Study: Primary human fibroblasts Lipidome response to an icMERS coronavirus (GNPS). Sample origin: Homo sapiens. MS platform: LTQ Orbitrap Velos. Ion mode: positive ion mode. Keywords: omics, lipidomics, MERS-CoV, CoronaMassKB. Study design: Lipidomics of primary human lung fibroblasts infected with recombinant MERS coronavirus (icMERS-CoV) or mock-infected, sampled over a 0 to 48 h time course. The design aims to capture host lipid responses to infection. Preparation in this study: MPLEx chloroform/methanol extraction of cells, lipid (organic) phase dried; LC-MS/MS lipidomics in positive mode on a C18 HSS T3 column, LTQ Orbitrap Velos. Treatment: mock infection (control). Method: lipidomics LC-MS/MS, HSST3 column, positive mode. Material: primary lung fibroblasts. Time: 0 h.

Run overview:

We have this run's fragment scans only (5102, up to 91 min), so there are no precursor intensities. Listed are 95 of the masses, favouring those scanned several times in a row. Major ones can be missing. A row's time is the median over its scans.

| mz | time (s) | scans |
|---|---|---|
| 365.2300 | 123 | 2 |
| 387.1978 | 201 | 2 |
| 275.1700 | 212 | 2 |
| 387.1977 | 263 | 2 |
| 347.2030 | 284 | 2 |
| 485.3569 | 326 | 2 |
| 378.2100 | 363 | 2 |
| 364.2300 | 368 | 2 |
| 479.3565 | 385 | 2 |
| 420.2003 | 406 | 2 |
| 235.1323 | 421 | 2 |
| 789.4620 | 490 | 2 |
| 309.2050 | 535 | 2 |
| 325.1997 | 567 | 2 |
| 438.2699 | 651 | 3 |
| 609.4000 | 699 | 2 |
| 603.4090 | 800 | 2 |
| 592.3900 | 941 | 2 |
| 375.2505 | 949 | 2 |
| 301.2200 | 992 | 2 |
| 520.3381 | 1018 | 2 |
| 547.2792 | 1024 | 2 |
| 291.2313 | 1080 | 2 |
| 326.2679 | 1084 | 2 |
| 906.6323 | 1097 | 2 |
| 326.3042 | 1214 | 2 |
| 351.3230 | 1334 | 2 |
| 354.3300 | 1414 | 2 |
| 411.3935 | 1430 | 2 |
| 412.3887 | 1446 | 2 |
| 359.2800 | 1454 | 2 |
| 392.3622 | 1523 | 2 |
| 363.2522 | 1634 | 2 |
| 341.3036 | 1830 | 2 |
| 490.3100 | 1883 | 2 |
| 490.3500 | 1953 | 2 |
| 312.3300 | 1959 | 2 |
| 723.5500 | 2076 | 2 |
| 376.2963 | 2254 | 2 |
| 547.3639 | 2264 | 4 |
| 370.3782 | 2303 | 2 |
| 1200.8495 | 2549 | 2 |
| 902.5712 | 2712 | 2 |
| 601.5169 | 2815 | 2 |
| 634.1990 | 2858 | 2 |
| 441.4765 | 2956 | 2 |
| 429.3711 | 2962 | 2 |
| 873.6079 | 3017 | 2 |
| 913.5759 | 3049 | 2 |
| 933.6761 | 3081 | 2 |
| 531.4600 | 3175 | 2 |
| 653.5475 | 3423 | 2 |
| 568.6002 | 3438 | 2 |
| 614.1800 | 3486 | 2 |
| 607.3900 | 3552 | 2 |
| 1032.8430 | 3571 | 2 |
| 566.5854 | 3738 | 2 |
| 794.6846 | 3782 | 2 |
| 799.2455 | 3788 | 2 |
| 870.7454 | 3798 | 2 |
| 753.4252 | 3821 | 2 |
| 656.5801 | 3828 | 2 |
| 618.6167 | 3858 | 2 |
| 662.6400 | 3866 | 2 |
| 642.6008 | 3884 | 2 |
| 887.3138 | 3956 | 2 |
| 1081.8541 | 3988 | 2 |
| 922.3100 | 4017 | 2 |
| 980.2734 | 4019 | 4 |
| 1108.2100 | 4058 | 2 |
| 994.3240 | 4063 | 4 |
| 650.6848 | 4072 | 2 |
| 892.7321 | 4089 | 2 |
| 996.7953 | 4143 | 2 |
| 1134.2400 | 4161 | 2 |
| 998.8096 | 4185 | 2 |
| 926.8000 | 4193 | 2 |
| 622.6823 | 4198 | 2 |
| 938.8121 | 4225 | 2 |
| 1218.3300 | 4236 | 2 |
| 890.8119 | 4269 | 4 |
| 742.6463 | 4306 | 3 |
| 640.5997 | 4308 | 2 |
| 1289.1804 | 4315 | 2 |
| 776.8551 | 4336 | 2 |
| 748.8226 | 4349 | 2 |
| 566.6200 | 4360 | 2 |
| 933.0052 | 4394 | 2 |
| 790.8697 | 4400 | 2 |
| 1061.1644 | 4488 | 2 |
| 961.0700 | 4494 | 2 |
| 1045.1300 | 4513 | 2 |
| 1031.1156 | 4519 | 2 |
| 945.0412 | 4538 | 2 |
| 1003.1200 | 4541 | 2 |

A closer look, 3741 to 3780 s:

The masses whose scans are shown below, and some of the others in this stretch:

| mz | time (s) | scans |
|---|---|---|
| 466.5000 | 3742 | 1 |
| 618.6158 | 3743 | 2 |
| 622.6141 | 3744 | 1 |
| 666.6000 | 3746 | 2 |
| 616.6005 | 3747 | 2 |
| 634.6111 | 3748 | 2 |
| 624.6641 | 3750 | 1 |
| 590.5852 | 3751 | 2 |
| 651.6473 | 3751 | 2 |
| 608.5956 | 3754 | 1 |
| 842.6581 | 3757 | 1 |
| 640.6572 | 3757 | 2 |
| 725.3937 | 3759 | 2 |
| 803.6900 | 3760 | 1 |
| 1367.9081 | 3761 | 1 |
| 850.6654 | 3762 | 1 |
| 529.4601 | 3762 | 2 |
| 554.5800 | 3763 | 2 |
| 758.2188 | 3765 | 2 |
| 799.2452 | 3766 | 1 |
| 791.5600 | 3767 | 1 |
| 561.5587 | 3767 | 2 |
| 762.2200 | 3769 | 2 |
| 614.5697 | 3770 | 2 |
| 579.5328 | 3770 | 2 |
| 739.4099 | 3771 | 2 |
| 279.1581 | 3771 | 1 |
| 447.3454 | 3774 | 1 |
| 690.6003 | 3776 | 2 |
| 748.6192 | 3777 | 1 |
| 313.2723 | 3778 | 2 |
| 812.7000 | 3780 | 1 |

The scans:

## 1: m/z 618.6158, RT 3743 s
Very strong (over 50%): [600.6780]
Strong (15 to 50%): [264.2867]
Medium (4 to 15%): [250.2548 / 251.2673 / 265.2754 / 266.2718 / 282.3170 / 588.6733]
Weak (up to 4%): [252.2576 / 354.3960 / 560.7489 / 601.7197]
The ion is C41H80NO2+. A better scan would help confirm this. Much of the strong signal is not assigned to this ion.

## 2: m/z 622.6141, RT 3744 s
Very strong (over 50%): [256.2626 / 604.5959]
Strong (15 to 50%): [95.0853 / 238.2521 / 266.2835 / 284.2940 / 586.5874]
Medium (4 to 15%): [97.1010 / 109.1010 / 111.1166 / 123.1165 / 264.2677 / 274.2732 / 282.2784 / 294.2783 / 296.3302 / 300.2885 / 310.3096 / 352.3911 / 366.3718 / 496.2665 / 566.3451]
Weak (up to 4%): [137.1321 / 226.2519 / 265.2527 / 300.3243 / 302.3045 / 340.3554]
The ion is C40H80NO3+. Likely class: Sphingolipids.
Peak formulas, by exact mass:
- 95.0853: C7H11+
- 97.1010: C7H13+
- 109.1010: C8H13+
- 111.1166: C8H15+
- 123.1165: C9H15+
- 238.2521: C16H32N+
- 256.2626: C16H34NO+
- 264.2677: C18H34N+
- 266.2835: C18H36N+
- 274.2732: C16H36NO2+
- 282.2784: C18H36NO+
- 284.2940: C18H38NO+
- 294.2783: C19H36NO+
- 296.3302: C20H42N+
- 300.2885: C18H38NO2+
- 310.3096: C20H40NO+
- 352.3911: C24H50N+
- 366.3718: C24H48NO+
- 586.5874: C40H76NO+ loss of 2 H2O

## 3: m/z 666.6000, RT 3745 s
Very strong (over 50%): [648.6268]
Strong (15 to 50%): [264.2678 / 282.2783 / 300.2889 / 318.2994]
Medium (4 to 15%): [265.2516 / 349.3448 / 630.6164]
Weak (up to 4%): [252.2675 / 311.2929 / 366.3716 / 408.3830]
Tentative composition C41H80NO5+.

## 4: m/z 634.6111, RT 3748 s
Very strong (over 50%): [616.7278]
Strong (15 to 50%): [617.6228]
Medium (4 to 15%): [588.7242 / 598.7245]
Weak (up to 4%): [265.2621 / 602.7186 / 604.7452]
Likely inorganic or metal-containing ion.

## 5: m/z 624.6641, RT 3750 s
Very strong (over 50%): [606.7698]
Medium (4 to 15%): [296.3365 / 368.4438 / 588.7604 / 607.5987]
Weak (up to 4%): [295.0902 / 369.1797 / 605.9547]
The ion is C41H86NO2+. A better scan would help confirm this.

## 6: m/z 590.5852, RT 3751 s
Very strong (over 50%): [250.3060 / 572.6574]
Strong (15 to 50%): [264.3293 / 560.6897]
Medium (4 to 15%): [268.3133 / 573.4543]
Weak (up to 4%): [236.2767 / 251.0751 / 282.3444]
Tentative composition C39H76NO2+. A better scan would help confirm this. Much of the strong signal is not assigned to this ion.

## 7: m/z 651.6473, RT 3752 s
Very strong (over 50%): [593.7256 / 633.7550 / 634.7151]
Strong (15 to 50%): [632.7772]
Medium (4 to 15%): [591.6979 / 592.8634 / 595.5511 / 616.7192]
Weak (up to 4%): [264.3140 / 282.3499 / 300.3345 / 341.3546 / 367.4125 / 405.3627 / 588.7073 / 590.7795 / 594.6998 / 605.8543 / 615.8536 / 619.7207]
Likely inorganic or metal-containing ion.

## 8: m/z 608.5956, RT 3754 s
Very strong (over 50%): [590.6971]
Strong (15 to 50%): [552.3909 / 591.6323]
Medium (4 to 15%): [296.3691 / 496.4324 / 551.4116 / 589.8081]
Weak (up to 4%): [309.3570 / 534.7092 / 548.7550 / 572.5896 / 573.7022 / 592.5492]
Likely inorganic or metal-containing ion.

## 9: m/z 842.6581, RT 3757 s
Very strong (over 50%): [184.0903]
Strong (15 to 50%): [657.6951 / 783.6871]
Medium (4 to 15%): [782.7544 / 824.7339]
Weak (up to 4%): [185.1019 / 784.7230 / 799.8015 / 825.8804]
The ion is C48H93NO8P+. A better scan would help confirm this.

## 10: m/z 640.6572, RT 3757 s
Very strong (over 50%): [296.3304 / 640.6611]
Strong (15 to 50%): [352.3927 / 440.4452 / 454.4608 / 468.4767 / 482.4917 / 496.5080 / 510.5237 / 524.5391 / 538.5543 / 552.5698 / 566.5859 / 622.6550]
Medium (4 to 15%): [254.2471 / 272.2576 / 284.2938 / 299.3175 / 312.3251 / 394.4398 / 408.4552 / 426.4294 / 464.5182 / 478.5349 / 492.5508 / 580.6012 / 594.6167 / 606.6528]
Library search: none. Candidate ion formulas, none certain: C41H86NO3+, score 0.39. Neutral losses: C2H6O to 594.6167.

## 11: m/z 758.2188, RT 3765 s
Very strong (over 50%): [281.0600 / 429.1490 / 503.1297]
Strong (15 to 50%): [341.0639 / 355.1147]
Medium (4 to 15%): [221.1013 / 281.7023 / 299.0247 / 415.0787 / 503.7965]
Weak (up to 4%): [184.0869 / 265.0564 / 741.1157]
Likely siloxane background ion. A better scan would help confirm this.

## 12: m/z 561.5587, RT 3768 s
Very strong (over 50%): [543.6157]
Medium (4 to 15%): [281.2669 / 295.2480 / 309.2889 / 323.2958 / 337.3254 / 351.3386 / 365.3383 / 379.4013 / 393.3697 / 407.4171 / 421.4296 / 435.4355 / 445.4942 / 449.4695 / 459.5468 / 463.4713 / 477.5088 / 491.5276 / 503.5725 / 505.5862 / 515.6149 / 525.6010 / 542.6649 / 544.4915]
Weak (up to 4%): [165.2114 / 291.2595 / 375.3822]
Tentative composition C38H73O2+. A better scan would help confirm this. Much of the strong signal is not assigned to this ion.

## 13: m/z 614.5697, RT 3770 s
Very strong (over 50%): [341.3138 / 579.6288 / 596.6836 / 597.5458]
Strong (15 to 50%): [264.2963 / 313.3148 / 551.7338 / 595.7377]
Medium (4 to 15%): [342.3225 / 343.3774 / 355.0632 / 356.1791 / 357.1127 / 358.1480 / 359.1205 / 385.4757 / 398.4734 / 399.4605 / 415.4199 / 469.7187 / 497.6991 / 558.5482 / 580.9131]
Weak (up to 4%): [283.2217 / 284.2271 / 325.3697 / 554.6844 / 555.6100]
Tentative composition C37H76NO5+. A better scan would help confirm this.

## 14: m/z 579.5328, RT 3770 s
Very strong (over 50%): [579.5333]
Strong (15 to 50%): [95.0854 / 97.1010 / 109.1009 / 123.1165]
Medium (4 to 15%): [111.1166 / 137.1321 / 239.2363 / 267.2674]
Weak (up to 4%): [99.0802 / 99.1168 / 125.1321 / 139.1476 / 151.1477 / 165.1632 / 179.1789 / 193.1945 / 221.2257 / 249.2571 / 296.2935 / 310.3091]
Tentative composition C37H71O4+.
Peak formulas, by exact mass:
- 95.0854: C7H11+
- 97.1010: C7H13+
- 109.1009: C8H13+
- 111.1166: C8H15+
- 123.1165: C9H15+
- 125.1321: C9H17+
- 137.1321: C10H17+
- 151.1477: C11H19+
- 165.1632: C12H21+
- 221.2257: C16H29+
- 239.2363: C16H31O+
- 249.2571: C18H33+
- 267.2674: C18H35O+
- 579.5333: precursor

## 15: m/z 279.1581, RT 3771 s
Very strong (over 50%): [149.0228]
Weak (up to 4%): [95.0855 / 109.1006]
[M+H]+ of C16H22O4; a weak lead is Dibutyl phthalate, CCCCOC(=O)c1ccccc1C(=O)OCCCC or something close to it. Likely class: Benzene and substituted derivatives.
Peak formulas, by exact mass:
- 149.0228: C8H5O3+ loss of C8H18O

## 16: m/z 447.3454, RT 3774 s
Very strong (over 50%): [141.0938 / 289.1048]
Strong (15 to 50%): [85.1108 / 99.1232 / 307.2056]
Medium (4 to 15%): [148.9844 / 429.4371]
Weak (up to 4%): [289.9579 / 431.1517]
Tentative composition C28H47O4+. Much of the strong signal is not assigned to this ion.

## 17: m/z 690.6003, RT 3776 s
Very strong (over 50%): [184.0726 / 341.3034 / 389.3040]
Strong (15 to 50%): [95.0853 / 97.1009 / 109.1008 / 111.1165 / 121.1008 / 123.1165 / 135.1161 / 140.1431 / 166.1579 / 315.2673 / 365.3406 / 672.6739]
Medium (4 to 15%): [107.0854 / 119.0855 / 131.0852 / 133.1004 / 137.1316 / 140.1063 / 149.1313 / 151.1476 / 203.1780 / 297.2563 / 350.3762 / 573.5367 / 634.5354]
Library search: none. No confident formula. Fragments with one fitting formula: 166.1579 C11H20N+, 151.1476 C11H19+, 149.1313 C11H17+, 140.1431 C9H18N+, 137.1316 C10H17+, 135.1161 C10H15+, 133.1004 C10H13+, 131.0852 C10H11+, 123.1165 C9H15+, 121.1008 C9H13+, 119.0855 C9H11+, 111.1165 C8H15+, 109.1008 C8H13+, 107.0854 C8H11+, 97.1009 C7H13+, 95.0853 C7H11+.

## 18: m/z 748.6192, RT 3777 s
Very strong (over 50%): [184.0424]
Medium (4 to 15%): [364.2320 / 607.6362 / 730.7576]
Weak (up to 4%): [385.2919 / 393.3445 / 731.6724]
Tentative composition C42H87NO7P+. A better scan would help confirm this.
Peak formulas, by exact mass:
- 607.6362: C41H83O2+ loss of CH4NO5P

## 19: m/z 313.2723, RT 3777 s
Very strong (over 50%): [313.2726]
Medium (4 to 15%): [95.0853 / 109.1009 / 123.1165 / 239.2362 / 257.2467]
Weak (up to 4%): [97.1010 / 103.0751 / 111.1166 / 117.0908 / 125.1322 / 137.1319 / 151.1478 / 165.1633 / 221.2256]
Probably MG 16:0, C19H38O4, as [M+H-H2O]+.
Peak formulas, by exact mass:
- 95.0853: C7H11+
- 97.1010: C7H13+
- 103.0751: C5H11O2+
- 109.1009: C8H13+
- 111.1166: C8H15+
- 117.0908: C6H13O2+ loss of C13H24O
- 123.1165: C9H15+ loss of C10H22O3
- 125.1322: C9H17+ loss of C10H20O3
- 137.1319: C10H17+ loss of C9H20O3
- 151.1478: C11H19+ loss of C8H18O3
- 165.1633: C12H21+ loss of C7H16O3
- 221.2256: C16H29+ loss of C3H8O3
- 239.2362: C16H31O+ loss of C3H6O2
- 257.2467: C16H33O2+ loss of C3H4O
- 313.2726: precursor

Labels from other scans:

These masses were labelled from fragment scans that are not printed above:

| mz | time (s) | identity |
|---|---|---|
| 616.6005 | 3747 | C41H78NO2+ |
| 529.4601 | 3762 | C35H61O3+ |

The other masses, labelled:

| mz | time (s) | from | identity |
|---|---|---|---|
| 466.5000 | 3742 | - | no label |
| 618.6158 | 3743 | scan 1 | probably C41H80NO2+ (the spectrum may be mixed) |
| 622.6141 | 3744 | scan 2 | C40H80NO3+ |
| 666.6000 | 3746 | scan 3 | tentatively C41H80NO5+ |
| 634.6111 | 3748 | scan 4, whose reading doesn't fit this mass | no label |
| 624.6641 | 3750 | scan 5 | probably C41H86NO2+ |
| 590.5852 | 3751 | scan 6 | tentatively C39H76NO2+ (the spectrum may be mixed) |
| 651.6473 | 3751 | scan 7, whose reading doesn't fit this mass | no label |
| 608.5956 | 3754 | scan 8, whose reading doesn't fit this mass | no label |
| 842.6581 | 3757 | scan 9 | probably C48H93NO8P+ |
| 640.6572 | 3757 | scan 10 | no label |
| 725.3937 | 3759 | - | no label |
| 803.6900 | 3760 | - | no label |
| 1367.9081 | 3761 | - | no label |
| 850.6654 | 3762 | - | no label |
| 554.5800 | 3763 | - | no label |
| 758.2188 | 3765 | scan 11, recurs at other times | probably a siloxane background ion (perhaps background, or a peak's tail) |
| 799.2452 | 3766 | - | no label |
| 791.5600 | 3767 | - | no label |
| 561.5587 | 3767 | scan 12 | tentatively C38H73O2+ (the spectrum may be mixed) |
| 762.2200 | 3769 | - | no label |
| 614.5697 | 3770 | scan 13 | tentatively C37H76NO5+ |
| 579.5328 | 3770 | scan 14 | tentatively C37H71O4+ |
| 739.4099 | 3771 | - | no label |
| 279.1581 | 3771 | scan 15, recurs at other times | tentatively Dibutyl phthalate or an isomer, C16H22O4 [M+H]+, usually a lab contaminant (perhaps background, or a peak's tail) |
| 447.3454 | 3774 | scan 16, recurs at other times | tentatively C28H47O4+ (the spectrum may be mixed) (perhaps background, or a peak's tail) |
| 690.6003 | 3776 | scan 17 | no label |
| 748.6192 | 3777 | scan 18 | tentatively C42H87NO7P+ |
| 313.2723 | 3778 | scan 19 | likely MG 16:0, C19H38O4 [M+H-H2O]+ |
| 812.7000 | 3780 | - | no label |